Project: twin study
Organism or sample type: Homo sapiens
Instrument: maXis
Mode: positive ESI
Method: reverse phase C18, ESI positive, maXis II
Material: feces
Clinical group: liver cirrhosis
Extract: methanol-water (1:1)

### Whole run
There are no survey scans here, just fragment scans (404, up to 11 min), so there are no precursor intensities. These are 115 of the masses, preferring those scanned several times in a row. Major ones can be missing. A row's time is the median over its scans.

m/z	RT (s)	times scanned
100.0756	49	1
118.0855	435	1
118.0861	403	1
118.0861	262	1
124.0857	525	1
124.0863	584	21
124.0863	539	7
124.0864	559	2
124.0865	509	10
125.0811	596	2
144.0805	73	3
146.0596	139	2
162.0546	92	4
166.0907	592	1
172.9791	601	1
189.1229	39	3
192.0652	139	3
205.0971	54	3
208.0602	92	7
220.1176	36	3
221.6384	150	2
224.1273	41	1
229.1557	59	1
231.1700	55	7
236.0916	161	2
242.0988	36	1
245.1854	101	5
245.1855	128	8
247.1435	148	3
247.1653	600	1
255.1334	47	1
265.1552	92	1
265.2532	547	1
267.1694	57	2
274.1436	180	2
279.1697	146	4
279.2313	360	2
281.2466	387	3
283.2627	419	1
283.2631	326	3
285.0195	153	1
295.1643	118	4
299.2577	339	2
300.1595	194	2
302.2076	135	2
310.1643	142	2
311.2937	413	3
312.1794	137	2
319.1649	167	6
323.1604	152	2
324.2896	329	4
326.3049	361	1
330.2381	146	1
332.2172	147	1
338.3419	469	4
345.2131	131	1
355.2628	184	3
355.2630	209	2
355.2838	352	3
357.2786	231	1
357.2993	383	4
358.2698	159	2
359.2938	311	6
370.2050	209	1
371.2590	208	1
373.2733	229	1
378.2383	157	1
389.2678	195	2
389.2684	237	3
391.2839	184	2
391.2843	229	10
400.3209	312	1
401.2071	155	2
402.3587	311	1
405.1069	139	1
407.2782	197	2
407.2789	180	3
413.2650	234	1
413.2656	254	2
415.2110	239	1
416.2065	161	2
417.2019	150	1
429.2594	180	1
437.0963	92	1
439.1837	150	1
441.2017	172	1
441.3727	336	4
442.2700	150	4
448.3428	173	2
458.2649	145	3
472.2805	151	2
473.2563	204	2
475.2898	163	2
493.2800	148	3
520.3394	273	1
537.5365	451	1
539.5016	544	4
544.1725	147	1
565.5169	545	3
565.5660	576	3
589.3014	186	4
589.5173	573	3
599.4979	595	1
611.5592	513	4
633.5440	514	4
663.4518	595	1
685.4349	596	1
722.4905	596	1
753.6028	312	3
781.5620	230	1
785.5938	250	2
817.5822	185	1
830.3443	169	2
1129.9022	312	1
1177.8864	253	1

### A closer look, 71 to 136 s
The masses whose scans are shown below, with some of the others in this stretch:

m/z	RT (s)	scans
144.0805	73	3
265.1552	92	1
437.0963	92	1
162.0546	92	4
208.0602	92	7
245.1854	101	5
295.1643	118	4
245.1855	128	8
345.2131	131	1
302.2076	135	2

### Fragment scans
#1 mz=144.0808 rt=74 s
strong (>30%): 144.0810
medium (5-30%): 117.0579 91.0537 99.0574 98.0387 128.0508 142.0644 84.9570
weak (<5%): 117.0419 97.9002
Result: Ion formula C10H10N+; adduct and structure open.

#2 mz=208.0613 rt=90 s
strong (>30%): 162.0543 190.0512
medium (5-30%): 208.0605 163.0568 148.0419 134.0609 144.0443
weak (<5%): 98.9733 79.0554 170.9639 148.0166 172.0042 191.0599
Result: Ion C10H10NO4+, likely [M+H]+ of C10H9NO4; structure open. This scan alone may not settle the call.
Fragment ions:
144.0443 C9H6NO+ (CH2O2 + H2O lost)
162.0543 C9H8NO2+ (CH2O2 lost)
208.0605 precursor
Candidates for C10H9NO4 [M+H]+, with the chance of each:
2-(6-hydroxy-2-oxo-1,3-dihydroindol-3-yl)acetic acid, O=C(O)CC1C(=O)Nc2cc(O)ccc21 (15%)
2-(5-hydroxy-2-oxo-1,3-dihydroindol-3-yl)acetic acid, O=C(O)CC1C(=O)Nc2ccc(O)cc21 (in silico) (6%)
not listed (79%)

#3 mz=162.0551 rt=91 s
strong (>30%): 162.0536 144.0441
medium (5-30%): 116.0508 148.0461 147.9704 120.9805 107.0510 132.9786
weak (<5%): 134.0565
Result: Ion formula C9H8NO2+; adduct and structure open. This scan alone may not settle the call.

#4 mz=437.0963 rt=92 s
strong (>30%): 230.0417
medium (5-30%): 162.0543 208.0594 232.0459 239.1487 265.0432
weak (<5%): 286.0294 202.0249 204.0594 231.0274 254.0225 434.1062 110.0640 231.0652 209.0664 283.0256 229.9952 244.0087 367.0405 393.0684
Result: Appears at about the same time as scan 2, and the two masses fit one molecule, C10H9NO4, as [M+H]+ there and [2M+Na]+ here. So this ion is probably C20H18N2NaO8+.
Fragment ions:
162.0543 C9H8NO2+
208.0594 C10H10NO4+
230.0417 C10H9NNaO4+
231.0274 C12H7O5+
286.0294 C12H9NNaO6+

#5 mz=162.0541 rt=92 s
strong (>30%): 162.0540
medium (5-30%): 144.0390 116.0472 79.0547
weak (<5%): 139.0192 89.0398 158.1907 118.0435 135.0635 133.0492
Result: Ion formula C9H8NO2+; adduct and structure open. May be an in-source fragment.

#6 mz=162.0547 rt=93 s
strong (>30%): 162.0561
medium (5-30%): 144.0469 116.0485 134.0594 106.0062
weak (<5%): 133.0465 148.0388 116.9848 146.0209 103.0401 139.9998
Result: Neutral losses: CO to 134.0594, CH2O2 to 116.0485. By mass alone: 116.0485 C8H6N+. No formula scored well. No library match.

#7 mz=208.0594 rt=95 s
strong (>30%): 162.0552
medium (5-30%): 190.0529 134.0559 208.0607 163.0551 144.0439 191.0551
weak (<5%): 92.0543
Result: Ion C10H10NO4+, likely [M+H]+ of C10H9NO4; structure open. This scan alone may not settle the call.
Fragment ions:
144.0439 C9H6NO+ (CH2O2 + H2O lost)
162.0552 C9H8NO2+ (CH2O2 lost)
208.0607 precursor

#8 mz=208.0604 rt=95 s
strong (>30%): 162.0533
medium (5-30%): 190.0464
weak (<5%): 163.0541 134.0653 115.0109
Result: Ion C10H10NO4+, likely [M+H]+ of C10H9NO4; structure open. This scan alone may not settle the call.
Fragment ions:
162.0533 C9H8NO2+ (CH2O2 lost)

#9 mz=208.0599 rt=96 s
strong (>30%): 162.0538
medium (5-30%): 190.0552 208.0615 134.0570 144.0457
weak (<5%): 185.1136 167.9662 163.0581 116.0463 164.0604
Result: Ion C10H10NO4+, likely [M+H]+ of C10H9NO4; structure open. This scan alone may not settle the call.
Fragment ions:
162.0538 C9H8NO2+ (CH2O2 lost)
208.0615 precursor

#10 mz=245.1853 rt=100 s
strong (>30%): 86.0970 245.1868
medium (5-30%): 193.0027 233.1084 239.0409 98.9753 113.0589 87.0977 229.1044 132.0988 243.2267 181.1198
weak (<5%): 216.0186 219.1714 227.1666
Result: Ion C12H25N2O3+, likely [M+H]+ of C12H24N2O3; structure open. This scan alone may not settle the call.
Fragment ions:
86.0970 C5H12N+
113.0589 C6H9O2+
245.1868 precursor

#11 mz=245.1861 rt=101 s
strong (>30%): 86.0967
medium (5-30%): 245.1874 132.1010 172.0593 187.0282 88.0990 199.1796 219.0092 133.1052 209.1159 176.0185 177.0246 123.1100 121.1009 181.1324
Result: [M+H]+ of C12H24N2O3; a weak lead is Leucylleucine, CC(C)CC(N)C(=O)NC(CC(C)C)C(=O)O or something close to it. Likely class: Carboxylic acids and derivatives.
Fragment ions:
86.0967 C5H12N+
121.1009 C9H13+
132.1010 C6H14NO2+
181.1324 C10H17N2O+
199.1796 C11H23N2O+ (CH2O2 lost)
245.1874 precursor

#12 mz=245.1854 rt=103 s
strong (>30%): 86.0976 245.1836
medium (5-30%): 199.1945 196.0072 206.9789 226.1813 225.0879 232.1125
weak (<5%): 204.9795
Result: Ion formula C12H25N2O3+; adduct and structure open. This scan alone may not settle the call.

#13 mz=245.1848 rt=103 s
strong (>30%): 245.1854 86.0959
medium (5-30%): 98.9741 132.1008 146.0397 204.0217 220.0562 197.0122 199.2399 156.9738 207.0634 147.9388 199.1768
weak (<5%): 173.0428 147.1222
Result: Ion C12H25N2O3+, likely [M+H]+ of C12H24N2O3; structure open.

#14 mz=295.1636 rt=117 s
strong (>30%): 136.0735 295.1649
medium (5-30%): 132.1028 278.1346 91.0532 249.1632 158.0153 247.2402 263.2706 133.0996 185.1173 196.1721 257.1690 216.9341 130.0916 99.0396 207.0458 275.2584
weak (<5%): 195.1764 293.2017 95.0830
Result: Ion C15H23N2O4+, likely [M+H]+ of C15H22N2O4; structure open. This scan alone may not settle the call.
Fragment ions:
91.0532 C7H7+
185.1173 C10H17O3+
295.1649 precursor

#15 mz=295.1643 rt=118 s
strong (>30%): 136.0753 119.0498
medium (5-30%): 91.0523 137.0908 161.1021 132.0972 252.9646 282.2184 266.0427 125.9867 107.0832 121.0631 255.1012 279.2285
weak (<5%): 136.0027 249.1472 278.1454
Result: Ion C15H23N2O4+, likely [M+H]+ of C15H22N2O4; structure open. Likely class: Carboxylic acids and derivatives. This scan alone may not settle the call.
Fragment ions:
119.0498 C8H7O+
136.0753 C8H10NO+
137.0908 C4H13N2O3+
Candidates for C15H22N2O4 [M+H]+, with the chance of each:
CCCCC(NC(=O)C(N)Cc1ccc(O)cc1)C(=O)O (4%)
H-Tyr-Ile-OH, CCC(C)C(NC(=O)C(N)Cc1ccc(O)cc1)C(=O)O (4%)
H-Tyr-Leu-OH, CC(C)CC(NC(=O)C(N)Cc1ccc(O)cc1)C(=O)O (4%)
H-Leu-Tyr-OH, CC(C)CC(N)C(=O)NC(Cc1ccc(O)cc1)C(=O)O (3%)
not listed (85%)

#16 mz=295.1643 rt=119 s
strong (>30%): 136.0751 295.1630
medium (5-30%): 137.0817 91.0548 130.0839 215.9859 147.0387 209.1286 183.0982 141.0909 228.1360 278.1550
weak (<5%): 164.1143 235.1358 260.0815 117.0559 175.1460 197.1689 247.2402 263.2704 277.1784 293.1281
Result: [M+H]+ of C15H22N2O4; probably H-Tyr-Leu-OH, CC(C)CC(NC(=O)C(N)Cc1ccc(O)cc1)C(=O)O or a near isomer.
Fragment ions:
91.0548 C7H7+
136.0751 C8H10NO+
141.0909 C8H13O2+
147.0387 C4H7N2O4+
209.1286 C11H17N2O2+ (C4H6O2 lost)
295.1630 precursor
Candidates for C15H22N2O4 [M+H]+, with the chance of each:
H-Tyr-Leu-OH, CC(C)CC(NC(=O)C(N)Cc1ccc(O)cc1)C(=O)O (29%)
CCCCC(NC(=O)C(N)Cc1ccc(O)cc1)C(=O)O (14%)
H-Tyr-Ile-OH, CCC(C)C(NC(=O)C(N)Cc1ccc(O)cc1)C(=O)O (7%)
not listed (50%)

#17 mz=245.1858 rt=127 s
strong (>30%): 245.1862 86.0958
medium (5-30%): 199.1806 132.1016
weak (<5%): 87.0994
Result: Ion C12H25N2O3+, likely [M+H]+ of C12H24N2O3; structure open. Likely class: Carboxylic acids and derivatives. This scan alone may not settle the call.
Fragment ions:
86.0958 C5H12N+
132.1016 C6H14NO2+
199.1806 C11H23N2O+ (CH2O2 lost)
245.1862 precursor
Candidates for C12H24N2O3 [M+H]+, with the chance of each:
Leucylleucine, CC(C)CC(N)C(=O)NC(CC(C)C)C(=O)O (25%)
H-Leu-Ile-OH, CCC(C)C(NC(=O)C(N)CC(C)C)C(=O)O (11%)
Isoleucylisoleucine, CCC(C)C(N)C(=O)NC(C(=O)O)C(C)CC (5%)
H-Ile-Leu-OH, CCC(C)C(N)C(=O)NC(CC(C)C)C(=O)O (4%)
not listed (55%)

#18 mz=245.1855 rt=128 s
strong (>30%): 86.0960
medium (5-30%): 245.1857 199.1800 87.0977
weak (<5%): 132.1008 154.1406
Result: Ion C12H25N2O3+, likely [M+H]+ of C12H24N2O3; structure open. Likely class: Carboxylic acids and derivatives.
Fragment ions:
86.0960 C5H12N+
132.1008 C6H14NO2+
199.1800 C11H23N2O+ (CH2O2 lost)
245.1857 precursor

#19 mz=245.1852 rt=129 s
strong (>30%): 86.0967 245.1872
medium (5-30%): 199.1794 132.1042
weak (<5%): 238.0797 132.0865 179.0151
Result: Neutral losses: CH2O2 to 199.1794. Ranked ion formulas (unconfirmed): C12H25N2O3+, score 0.76. If right, neutral C12H24N2O3, [M+H]+. Assuming C12H25N2O3+: fragments: 199.1794 C11H23N2O+, 86.0967 C5H12N+. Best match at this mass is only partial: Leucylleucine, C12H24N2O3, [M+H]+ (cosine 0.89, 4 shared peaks).

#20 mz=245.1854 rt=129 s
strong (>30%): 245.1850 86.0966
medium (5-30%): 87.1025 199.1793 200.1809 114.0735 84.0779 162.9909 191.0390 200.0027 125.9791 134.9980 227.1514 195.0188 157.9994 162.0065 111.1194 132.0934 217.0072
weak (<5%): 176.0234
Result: Ion C12H25N2O3+, likely [M+H]+ of C12H24N2O3; structure open.
Fragment ions:
86.0966 C5H12N+
199.1793 C11H23N2O+ (CH2O2 lost)
245.1850 precursor
Candidates for C12H24N2O3 [M+H]+, with the chance of each:
Leucylleucine, CC(C)CC(N)C(=O)NC(CC(C)C)C(=O)O (34%)
H-Leu-Ile-OH, CCC(C)C(NC(=O)C(N)CC(C)C)C(=O)O (10%)
H-Ile-Leu-OH, CCC(C)C(N)C(=O)NC(CC(C)C)C(=O)O (4%)
not listed (52%)

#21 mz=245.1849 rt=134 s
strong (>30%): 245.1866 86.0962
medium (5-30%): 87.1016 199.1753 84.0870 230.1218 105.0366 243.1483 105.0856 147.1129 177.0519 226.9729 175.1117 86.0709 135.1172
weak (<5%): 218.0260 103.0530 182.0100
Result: Ion C12H25N2O3+, likely [M+H]+ of C12H24N2O3; structure open.

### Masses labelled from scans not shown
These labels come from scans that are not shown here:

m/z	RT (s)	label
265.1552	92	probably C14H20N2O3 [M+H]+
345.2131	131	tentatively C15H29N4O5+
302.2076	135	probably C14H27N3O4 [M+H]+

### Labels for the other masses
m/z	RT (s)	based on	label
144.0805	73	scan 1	probably C10H10N+
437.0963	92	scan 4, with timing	probably [2M+Na]+ of the molecule that gives 208.0602 (C10H9NO4)
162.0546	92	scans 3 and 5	probably C9H8NO2+
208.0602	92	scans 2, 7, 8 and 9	probably C10H9NO4 [M+H]+
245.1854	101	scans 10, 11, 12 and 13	tentatively Leucylleucine or an isomer, C12H24N2O3 [M+H]+
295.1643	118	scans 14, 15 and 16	likely H-Tyr-Leu-OH or an isomer, C15H22N2O4 [M+H]+
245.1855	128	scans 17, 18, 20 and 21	probably C12H24N2O3 [M+H]+

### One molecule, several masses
- At 92 s, 2 masses probably come from one molecule, C10H9NO4: 208.0602 [M+H]+ and 437.0963 [2M+Na]+.